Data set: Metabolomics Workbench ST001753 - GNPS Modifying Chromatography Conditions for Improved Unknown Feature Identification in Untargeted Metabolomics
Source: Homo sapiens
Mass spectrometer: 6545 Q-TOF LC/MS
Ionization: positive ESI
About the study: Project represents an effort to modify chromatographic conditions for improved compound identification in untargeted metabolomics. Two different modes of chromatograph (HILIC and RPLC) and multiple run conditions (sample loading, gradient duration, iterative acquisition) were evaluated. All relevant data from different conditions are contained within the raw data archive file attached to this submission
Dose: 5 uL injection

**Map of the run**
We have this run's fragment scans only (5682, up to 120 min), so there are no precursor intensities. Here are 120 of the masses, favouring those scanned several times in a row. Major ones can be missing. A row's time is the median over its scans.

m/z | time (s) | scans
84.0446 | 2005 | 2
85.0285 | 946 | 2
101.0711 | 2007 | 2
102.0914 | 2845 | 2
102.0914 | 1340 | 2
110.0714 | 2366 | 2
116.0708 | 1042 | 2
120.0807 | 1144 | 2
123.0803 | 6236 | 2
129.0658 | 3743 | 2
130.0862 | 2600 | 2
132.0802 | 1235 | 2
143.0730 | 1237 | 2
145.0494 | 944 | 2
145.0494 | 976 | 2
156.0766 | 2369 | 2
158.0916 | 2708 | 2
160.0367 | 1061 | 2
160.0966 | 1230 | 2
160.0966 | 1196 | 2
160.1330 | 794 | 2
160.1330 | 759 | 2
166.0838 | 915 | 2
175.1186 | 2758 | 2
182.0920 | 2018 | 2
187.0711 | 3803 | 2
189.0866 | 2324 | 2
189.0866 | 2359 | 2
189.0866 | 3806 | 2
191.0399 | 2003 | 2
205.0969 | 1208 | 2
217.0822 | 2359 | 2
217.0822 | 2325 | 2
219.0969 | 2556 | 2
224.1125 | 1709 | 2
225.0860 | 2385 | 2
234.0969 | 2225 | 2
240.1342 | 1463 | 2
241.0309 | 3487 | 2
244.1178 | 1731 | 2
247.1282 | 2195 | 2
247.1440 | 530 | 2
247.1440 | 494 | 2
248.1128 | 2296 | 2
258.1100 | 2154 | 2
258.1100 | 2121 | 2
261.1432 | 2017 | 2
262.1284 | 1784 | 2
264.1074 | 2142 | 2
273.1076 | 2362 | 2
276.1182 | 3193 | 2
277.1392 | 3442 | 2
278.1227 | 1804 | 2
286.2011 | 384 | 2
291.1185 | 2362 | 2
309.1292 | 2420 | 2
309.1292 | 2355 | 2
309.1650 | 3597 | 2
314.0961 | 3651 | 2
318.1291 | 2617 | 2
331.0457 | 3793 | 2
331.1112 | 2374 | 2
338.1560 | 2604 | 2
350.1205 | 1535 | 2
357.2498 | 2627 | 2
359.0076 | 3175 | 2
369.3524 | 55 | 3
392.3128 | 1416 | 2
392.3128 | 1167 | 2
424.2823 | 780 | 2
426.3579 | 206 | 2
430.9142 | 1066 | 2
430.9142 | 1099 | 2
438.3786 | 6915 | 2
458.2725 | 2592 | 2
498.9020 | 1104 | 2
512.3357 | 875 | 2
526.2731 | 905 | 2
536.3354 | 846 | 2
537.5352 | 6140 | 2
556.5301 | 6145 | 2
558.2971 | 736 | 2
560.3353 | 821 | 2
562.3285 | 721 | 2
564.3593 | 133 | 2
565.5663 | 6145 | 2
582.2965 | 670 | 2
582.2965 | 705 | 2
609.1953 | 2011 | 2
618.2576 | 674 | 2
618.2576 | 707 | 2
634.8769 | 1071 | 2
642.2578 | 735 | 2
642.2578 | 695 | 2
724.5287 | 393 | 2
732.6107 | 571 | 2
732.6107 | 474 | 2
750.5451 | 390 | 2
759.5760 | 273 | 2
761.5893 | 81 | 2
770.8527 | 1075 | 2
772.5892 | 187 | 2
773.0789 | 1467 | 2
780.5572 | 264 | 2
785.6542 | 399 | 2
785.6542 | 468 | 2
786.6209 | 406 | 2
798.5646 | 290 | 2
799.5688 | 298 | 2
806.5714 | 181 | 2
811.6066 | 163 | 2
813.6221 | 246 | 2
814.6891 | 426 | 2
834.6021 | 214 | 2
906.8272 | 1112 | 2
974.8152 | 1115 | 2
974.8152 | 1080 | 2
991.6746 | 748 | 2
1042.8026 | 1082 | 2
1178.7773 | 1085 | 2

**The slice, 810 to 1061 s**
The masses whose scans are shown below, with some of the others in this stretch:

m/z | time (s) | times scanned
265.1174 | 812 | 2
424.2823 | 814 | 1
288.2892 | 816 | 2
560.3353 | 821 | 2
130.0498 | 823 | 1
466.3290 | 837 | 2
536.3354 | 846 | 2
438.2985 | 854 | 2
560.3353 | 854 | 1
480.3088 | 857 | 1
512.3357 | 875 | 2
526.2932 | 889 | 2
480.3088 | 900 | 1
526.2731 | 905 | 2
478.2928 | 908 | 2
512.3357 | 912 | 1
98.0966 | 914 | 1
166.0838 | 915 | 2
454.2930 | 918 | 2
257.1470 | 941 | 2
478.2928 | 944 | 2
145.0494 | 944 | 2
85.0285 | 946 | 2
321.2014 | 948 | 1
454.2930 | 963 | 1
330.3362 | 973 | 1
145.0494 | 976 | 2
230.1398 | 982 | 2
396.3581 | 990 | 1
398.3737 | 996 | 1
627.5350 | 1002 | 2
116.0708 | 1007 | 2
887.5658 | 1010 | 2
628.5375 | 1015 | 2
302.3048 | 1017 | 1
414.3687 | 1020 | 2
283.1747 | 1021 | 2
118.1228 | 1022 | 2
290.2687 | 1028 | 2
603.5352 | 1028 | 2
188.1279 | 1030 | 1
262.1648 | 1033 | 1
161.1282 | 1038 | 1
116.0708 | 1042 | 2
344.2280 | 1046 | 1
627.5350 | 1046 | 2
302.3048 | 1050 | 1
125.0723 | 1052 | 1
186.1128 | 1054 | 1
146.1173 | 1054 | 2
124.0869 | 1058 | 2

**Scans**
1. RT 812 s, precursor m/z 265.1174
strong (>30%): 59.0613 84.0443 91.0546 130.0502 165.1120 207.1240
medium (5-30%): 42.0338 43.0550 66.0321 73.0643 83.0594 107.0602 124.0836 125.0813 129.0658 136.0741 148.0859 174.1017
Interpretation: Tentatively Phenylacetylglutamine, NC(=O)CCC(NC(=O)Cc1ccccc1)C(=O)O (C13H16N2O4, [M+H]+). Likely class: Carboxylic acids and derivatives.
Structure candidates for C13H16N2O4 [M+H]+, most likely first:
- 0.68 Phenylacetylglutamine, NC(=O)CCC(NC(=O)Cc1ccccc1)C(=O)O
- 0.32 other
Fragment ions:
- 42.0338 C2H4N+
- 43.0550 C3H7+
- 59.0613 C2H7N2+
- 73.0643 C4H9O+
- 83.0594 C4H7N2+
- 84.0443 C4H6NO+
- 91.0546 C7H7+
- 107.0602 C6H7N2+
- 129.0658 C5H9N2O2+
- 130.0502 C5H8NO3+
- 207.1240 C12H17NO2+•

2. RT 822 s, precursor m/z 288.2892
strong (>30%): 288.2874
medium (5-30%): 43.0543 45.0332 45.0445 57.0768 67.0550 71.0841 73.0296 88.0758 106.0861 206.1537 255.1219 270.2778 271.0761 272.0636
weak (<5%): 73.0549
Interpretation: Ion formula probably C17H38NO2+.

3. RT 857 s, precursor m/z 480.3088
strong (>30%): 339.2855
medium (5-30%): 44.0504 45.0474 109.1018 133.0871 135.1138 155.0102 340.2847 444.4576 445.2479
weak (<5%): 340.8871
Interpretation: Ion formula C23H47NO7P+; adduct and structure open. A better scan would help confirm this.

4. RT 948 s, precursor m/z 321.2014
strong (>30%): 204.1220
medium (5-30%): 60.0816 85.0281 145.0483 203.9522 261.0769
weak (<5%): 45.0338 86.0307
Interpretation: Ion formula probably C14H29N2O6+.
Fragment ions:
- 45.0338 C2H5O+
- 60.0816 C3H10N+
- 85.0281 C4H5O2+
- 145.0483 C6H9O4+
- 204.1220 C9H18NO4+

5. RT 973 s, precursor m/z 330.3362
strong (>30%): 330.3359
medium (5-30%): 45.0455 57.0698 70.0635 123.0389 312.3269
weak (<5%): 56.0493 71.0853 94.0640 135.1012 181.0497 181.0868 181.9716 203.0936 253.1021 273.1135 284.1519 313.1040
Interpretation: Ion formula probably C20H44NO2+.

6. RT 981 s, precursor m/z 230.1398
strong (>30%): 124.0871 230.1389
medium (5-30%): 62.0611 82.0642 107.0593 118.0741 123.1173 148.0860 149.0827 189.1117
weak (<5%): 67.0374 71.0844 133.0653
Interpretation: Ion formula C12H16N5+; adduct and structure open. Likely class: Diazines.
Fragment ions:
- 71.0844 C5H11+
- 82.0642 C5H8N+
- 107.0593 C6H7N2+
- 124.0871 C6H10N3+
- 148.0860 C8H10N3+ (C4H6N2 lost)
- 149.0827 C7H9N4+ (C5H7N lost)
- 230.1389 C12H16N5+ (precursor)

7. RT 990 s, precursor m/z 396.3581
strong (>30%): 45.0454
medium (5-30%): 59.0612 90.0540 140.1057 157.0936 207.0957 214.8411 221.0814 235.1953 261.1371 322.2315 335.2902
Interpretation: Candidate ion formulas, none certain: C23H46N3O2+ 0.08. Fragments with one fitting formula: 90.0540 C3H8NO2+, 59.0612 C2H7N2+.

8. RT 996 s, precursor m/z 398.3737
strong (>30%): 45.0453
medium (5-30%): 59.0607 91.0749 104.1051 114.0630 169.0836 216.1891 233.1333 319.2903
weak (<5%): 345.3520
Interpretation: Candidate ion formulas, none certain: C23H48N3O2+ 0.41. Fragments with one fitting formula: 91.0749 C4H11O2+, 59.0607 C2H7N2+.

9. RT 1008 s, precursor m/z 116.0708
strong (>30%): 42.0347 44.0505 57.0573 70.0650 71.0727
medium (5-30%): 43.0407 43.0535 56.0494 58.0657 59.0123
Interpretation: Ion formula C5H10NO2+; adduct and structure open.
Fragment ions:
- 42.0347 C2H4N+ (C3H6O2 lost)
- 43.0535 C3H7+ (C2H3NO2 lost)
- 56.0494 C3H6N+ (C2H4O2 lost)
- 58.0657 C3H8N+ (C2H2O2 lost)
- 59.0123 C2H3O2+ (C3H7N lost)
- 70.0650 C4H8N+ (CH2O2 lost)

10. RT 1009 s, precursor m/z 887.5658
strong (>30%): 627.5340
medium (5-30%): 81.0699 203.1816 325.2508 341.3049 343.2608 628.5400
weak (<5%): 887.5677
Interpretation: C47H84O13P+; most likely C47H83O13P as [M+H]+. No structure assigned. Likely class: Glycerophospholipids.
Fragment ions:
- 81.0699 C6H9+
- 341.3049 C21H41O3+
- 343.2608 C23H35O2+
- 627.5340 C41H71O4+
- 887.5677 C47H84O13P+ (precursor)

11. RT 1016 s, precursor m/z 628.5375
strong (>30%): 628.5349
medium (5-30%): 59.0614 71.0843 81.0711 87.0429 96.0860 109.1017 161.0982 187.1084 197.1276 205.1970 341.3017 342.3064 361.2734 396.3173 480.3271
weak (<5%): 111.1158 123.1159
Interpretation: Fragments with one fitting formula: 123.1159 C9H15+, 111.1158 C8H15+, 109.1017 C8H13+, 87.0429 C4H7O2+.

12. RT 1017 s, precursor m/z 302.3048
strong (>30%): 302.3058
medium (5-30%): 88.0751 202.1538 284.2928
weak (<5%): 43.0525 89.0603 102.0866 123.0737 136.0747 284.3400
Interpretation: Ion formula C18H40NO2+; adduct and structure open.
Fragment ions:
- 88.0751 C4H10NO+
- 284.2928 C18H38NO+ (H2O lost)
- 302.3058 C18H40NO2+ (precursor)

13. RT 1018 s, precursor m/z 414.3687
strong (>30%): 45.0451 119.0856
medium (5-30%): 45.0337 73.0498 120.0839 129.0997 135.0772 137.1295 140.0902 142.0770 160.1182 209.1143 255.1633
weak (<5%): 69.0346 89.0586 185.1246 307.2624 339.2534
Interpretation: Candidate ion formulas, none certain: C23H48N3O3+ 0.12. Fragments with one fitting formula: 119.0856 C9H11+, 45.0337 C2H5O+.

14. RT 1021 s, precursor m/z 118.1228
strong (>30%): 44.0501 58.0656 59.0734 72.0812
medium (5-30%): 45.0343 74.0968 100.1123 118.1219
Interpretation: [M+H]+ of C6H15NO, probably N,N-Diethylethanolamine, CCN(CC)CCO.
Structure candidates for C6H15NO [M+H]+, most likely first:
- 0.80 N,N-Diethylethanolamine, CCN(CC)CCO
- 0.20 other
Fragment ions:
- 44.0501 C2H6N+ (C4H10O lost)
- 45.0343 C2H5O+ (C4H11N lost)
- 58.0656 C3H8N+ (C3H8O lost)
- 72.0812 C4H10N+ (C2H6O lost)
- 74.0968 C4H12N+ (C2H4O lost)
- 100.1123 C6H14N+ (H2O lost)
- 118.1219 C6H16NO+ (precursor)

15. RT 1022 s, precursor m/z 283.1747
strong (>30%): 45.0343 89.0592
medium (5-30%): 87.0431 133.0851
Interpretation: Tentatively Hexaethylene glycol, OCCOCCOCCOCCOCCOCCO (C12H26O7, [M+H]+). Likely class: Organooxygen compounds.
Structure candidates for C12H26O7 [M+H]+, most likely first:
- 0.68 Hexaethylene glycol, OCCOCCOCCOCCOCCOCCO
- 0.32 other
Fragment ions:
- 45.0343 C2H5O+
- 87.0431 C4H7O2+
- 89.0592 C4H9O2+
- 133.0851 C6H13O3+

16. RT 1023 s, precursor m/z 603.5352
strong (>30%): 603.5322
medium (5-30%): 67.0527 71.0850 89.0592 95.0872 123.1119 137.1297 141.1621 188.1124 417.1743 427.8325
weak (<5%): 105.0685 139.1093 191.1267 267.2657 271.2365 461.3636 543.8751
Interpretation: Ion formula probably C39H71O4+. A better scan would help confirm this.

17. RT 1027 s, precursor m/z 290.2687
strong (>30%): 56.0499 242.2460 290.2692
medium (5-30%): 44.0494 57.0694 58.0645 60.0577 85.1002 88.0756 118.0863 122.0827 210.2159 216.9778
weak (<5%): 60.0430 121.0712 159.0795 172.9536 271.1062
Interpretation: [M+H]+ of C16H35NO3; a weak lead is N,N-bis(2-hydroxyethyl)dodecan-1-amine oxide, CCCCCCCCCCCC[N+]([O-])(CCO)CCO or something close to it.
Fragment ions:
- 44.0494 C2H6N+
- 56.0499 C3H6N+
- 57.0694 C4H9+
- 58.0645 C3H8N+
- 85.1002 C6H13+
- 88.0756 C4H10NO+
- 118.0863 C5H12NO2+
- 242.2460 C15H32NO+ (CH4O2 lost)
- 290.2692 C16H36NO3+ (precursor)

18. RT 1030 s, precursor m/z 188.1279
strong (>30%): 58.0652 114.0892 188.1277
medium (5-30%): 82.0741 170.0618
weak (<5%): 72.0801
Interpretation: Ion formula C9H18NO3+; adduct and structure open. A better scan would help confirm this.
Fragment ions:
- 58.0652 C3H8N+
- 72.0801 C4H10N+
- 188.1277 C9H18NO3+ (precursor)

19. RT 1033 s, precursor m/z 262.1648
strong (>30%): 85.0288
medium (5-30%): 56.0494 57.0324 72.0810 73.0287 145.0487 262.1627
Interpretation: Level 3: CAR 5:0;O | C12H23NO5 | [M+H]+.
Fragment ions:
- 56.0494 C3H6N+
- 57.0324 C3H5O+
- 72.0810 C4H10N+
- 73.0287 C3H5O2+
- 85.0288 C4H5O2+
- 145.0487 C6H9O4+
- 262.1627 C12H24NO5+ (precursor)

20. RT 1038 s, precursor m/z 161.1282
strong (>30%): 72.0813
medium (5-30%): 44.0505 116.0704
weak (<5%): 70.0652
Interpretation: Ion formula C7H17N2O2+; adduct and structure open.
Fragment ions:
- 44.0505 C2H6N+
- 70.0652 C4H8N+ (C3H9NO2 lost)
- 72.0813 C4H10N+ (C3H7NO2 lost)
- 116.0704 C5H10NO2+ (C2H7N lost)

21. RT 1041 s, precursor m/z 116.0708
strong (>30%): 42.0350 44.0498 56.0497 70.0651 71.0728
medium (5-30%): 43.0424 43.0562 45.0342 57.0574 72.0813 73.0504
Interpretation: Ion formula C5H10NO2+; adduct and structure open.
Fragment ions:
- 44.0498 C2H6N+ (C3H4O2 lost)
- 45.0342 C2H5O+ (C3H5NO lost)
- 56.0497 C3H6N+ (C2H4O2 lost)
- 70.0651 C4H8N+ (CH2O2 lost)
- 72.0813 C4H10N+ (CO2 lost)

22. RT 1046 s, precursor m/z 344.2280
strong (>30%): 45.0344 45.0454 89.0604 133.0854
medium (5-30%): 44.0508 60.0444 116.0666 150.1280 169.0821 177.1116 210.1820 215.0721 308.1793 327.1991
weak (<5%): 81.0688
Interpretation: heptaethylene glycol, OCCOCCOCCOCCOCCOCCOCCO; C14H30O8, [M+NH4]+. No standard was run. Likely class: Organooxygen compounds.
Structure candidates for C14H30O8 [M+NH4]+, most likely first:
- 0.95 heptaethylene glycol, OCCOCCOCCOCCOCCOCCOCCO
- 0.05 other
Fragment ions:
- 45.0344 C2H5O+
- 81.0688 C6H9+
- 89.0604 C4H9O2+
- 133.0854 C6H13O3+
- 150.1280 C10H16N+
- 177.1116 C8H17O4+
- 327.1991 C14H31O8+ (NH3 lost)

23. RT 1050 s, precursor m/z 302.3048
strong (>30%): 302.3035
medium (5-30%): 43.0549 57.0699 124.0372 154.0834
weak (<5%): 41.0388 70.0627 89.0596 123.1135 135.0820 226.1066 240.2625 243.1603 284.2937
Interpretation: Ion formula probably C18H40NO2+.
Structure candidates for C18H39NO2 [M+H]+, most likely first:
- 0.10 2,2'-(Tetradecylimino)diethanol, CCCCCCCCCCCCCCN(CCO)CCO
- 0.90 other
Fragment ions:
- 41.0388 C3H5+
- 43.0549 C3H7+
- 57.0699 C4H9+
- 284.2937 C18H38NO+ (H2O lost)
- 302.3035 C18H40NO2+ (precursor)

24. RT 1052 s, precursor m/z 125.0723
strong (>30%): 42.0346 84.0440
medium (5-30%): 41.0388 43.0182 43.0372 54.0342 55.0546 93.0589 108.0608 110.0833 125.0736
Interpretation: Ion formula C6H9N2O+; adduct and structure open.
Fragment ions:
- 41.0388 C3H5+ (C3H4N2O lost)
- 42.0346 C2H4N+ (C4H5NO lost)
- 43.0182 C2H3O+ (C4H6N2 lost)
- 54.0342 C3H4N+ (C3H5NO lost)
- 55.0546 C4H7+ (C2H2N2O lost)
- 84.0440 C4H6NO+ (C2H3N lost)

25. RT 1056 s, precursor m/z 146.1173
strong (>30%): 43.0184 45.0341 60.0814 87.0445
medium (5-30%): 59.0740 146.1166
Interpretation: C7H16NO2+; most likely C7H16NO2 as [M]+. No structure assigned.
Structure candidates for C7H16NO2 [M]+, most likely first:
- 0.50 Deoxycarnitine, C[N+](C)(C)CCCC(=O)O
- 0.10 Acetylcholine, CC(=O)OCC[N+](C)(C)C
- 0.40 other
Fragment ions:
- 43.0184 C2H3O+
- 45.0341 C2H5O+
- 60.0814 C3H10N+ (C4H6O2 lost)
- 87.0445 C4H7O2+ (C3H9N lost)
- 146.1166 C7H16NO2+ (precursor)

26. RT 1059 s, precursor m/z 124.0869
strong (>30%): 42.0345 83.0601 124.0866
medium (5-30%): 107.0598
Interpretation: Ion formula C6H10N3+; adduct and structure open.
Fragment ions:
- 42.0345 C2H4N+ (C4H6N2 lost)
- 83.0601 C4H7N2+ (C2H3N lost)
- 107.0598 C6H7N2+ (NH3 lost)
- 124.0866 C6H10N3+ (precursor)

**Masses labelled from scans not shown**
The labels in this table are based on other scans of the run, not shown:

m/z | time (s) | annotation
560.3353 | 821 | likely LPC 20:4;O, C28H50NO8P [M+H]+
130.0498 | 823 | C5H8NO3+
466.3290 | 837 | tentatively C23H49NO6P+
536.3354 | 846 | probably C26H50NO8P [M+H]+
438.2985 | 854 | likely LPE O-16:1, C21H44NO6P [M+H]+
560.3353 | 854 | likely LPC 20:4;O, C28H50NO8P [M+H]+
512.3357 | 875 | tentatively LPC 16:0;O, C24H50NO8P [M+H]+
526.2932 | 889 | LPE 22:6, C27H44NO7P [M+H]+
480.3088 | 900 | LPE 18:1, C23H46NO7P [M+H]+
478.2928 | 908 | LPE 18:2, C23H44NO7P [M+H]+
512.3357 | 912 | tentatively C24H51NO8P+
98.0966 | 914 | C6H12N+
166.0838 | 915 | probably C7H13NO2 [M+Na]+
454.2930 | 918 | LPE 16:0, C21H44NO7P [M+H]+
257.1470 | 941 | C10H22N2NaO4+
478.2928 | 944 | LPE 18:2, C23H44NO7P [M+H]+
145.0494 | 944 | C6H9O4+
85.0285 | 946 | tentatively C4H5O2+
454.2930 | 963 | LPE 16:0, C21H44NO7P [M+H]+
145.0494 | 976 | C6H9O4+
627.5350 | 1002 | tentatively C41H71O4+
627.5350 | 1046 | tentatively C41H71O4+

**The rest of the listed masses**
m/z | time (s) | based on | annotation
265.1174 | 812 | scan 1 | tentatively Phenylacetylglutamine, C13H16N2O4 [M+H]+
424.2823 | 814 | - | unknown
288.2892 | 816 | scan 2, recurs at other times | tentatively C17H38NO2+ (perhaps background, or a peak's tail)
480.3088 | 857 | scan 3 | probably C23H47NO7P+
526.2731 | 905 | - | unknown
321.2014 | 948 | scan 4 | tentatively C14H29N2O6+
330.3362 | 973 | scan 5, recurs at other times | tentatively C20H44NO2+ (perhaps background, or a peak's tail)
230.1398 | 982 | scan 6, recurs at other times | C12H16N5+ (perhaps background, or a peak's tail)
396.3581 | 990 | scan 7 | unknown
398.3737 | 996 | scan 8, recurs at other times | unknown (perhaps background, or a peak's tail)
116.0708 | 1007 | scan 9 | C5H10NO2+
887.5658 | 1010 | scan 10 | probably C47H83O13P [M+H]+
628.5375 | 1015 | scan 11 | unknown
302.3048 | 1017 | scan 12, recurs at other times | C18H40NO2+ (perhaps background, or a peak's tail)
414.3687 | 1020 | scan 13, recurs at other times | unknown (perhaps background, or a peak's tail)
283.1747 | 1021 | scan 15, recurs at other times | tentatively Hexaethylene glycol, C12H26O7 [M+H]+, usually a lab contaminant (perhaps background, or a peak's tail)
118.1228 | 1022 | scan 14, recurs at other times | likely N,N-Diethylethanolamine, C6H15NO [M+H]+, usually a lab contaminant (perhaps background, or a peak's tail)
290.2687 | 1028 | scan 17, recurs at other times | tentatively N,N-bis(2-hydroxyethyl)dodecan-1-amine oxide or an isomer, C16H35NO3 [M+H]+, usually a lab contaminant (perhaps background, or a peak's tail)
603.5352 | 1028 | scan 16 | tentatively C39H71O4+
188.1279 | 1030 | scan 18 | probably C9H18NO3+
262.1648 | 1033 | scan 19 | CAR 5:0;O, C12H23NO5 [M+H]+
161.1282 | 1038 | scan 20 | C7H17N2O2+
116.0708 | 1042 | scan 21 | C5H10NO2+
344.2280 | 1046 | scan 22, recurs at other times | heptaethylene glycol, C14H30O8 [M+NH4]+, usually a lab contaminant (perhaps background, or a peak's tail)
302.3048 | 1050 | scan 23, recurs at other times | tentatively C18H40NO2+ (perhaps background, or a peak's tail)
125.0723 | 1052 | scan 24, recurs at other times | C6H9N2O+ (perhaps background, or a peak's tail)
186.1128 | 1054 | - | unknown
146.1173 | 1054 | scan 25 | probably C7H16NO2 [M]+
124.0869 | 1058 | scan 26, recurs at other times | C6H10N3+ (perhaps background, or a peak's tail)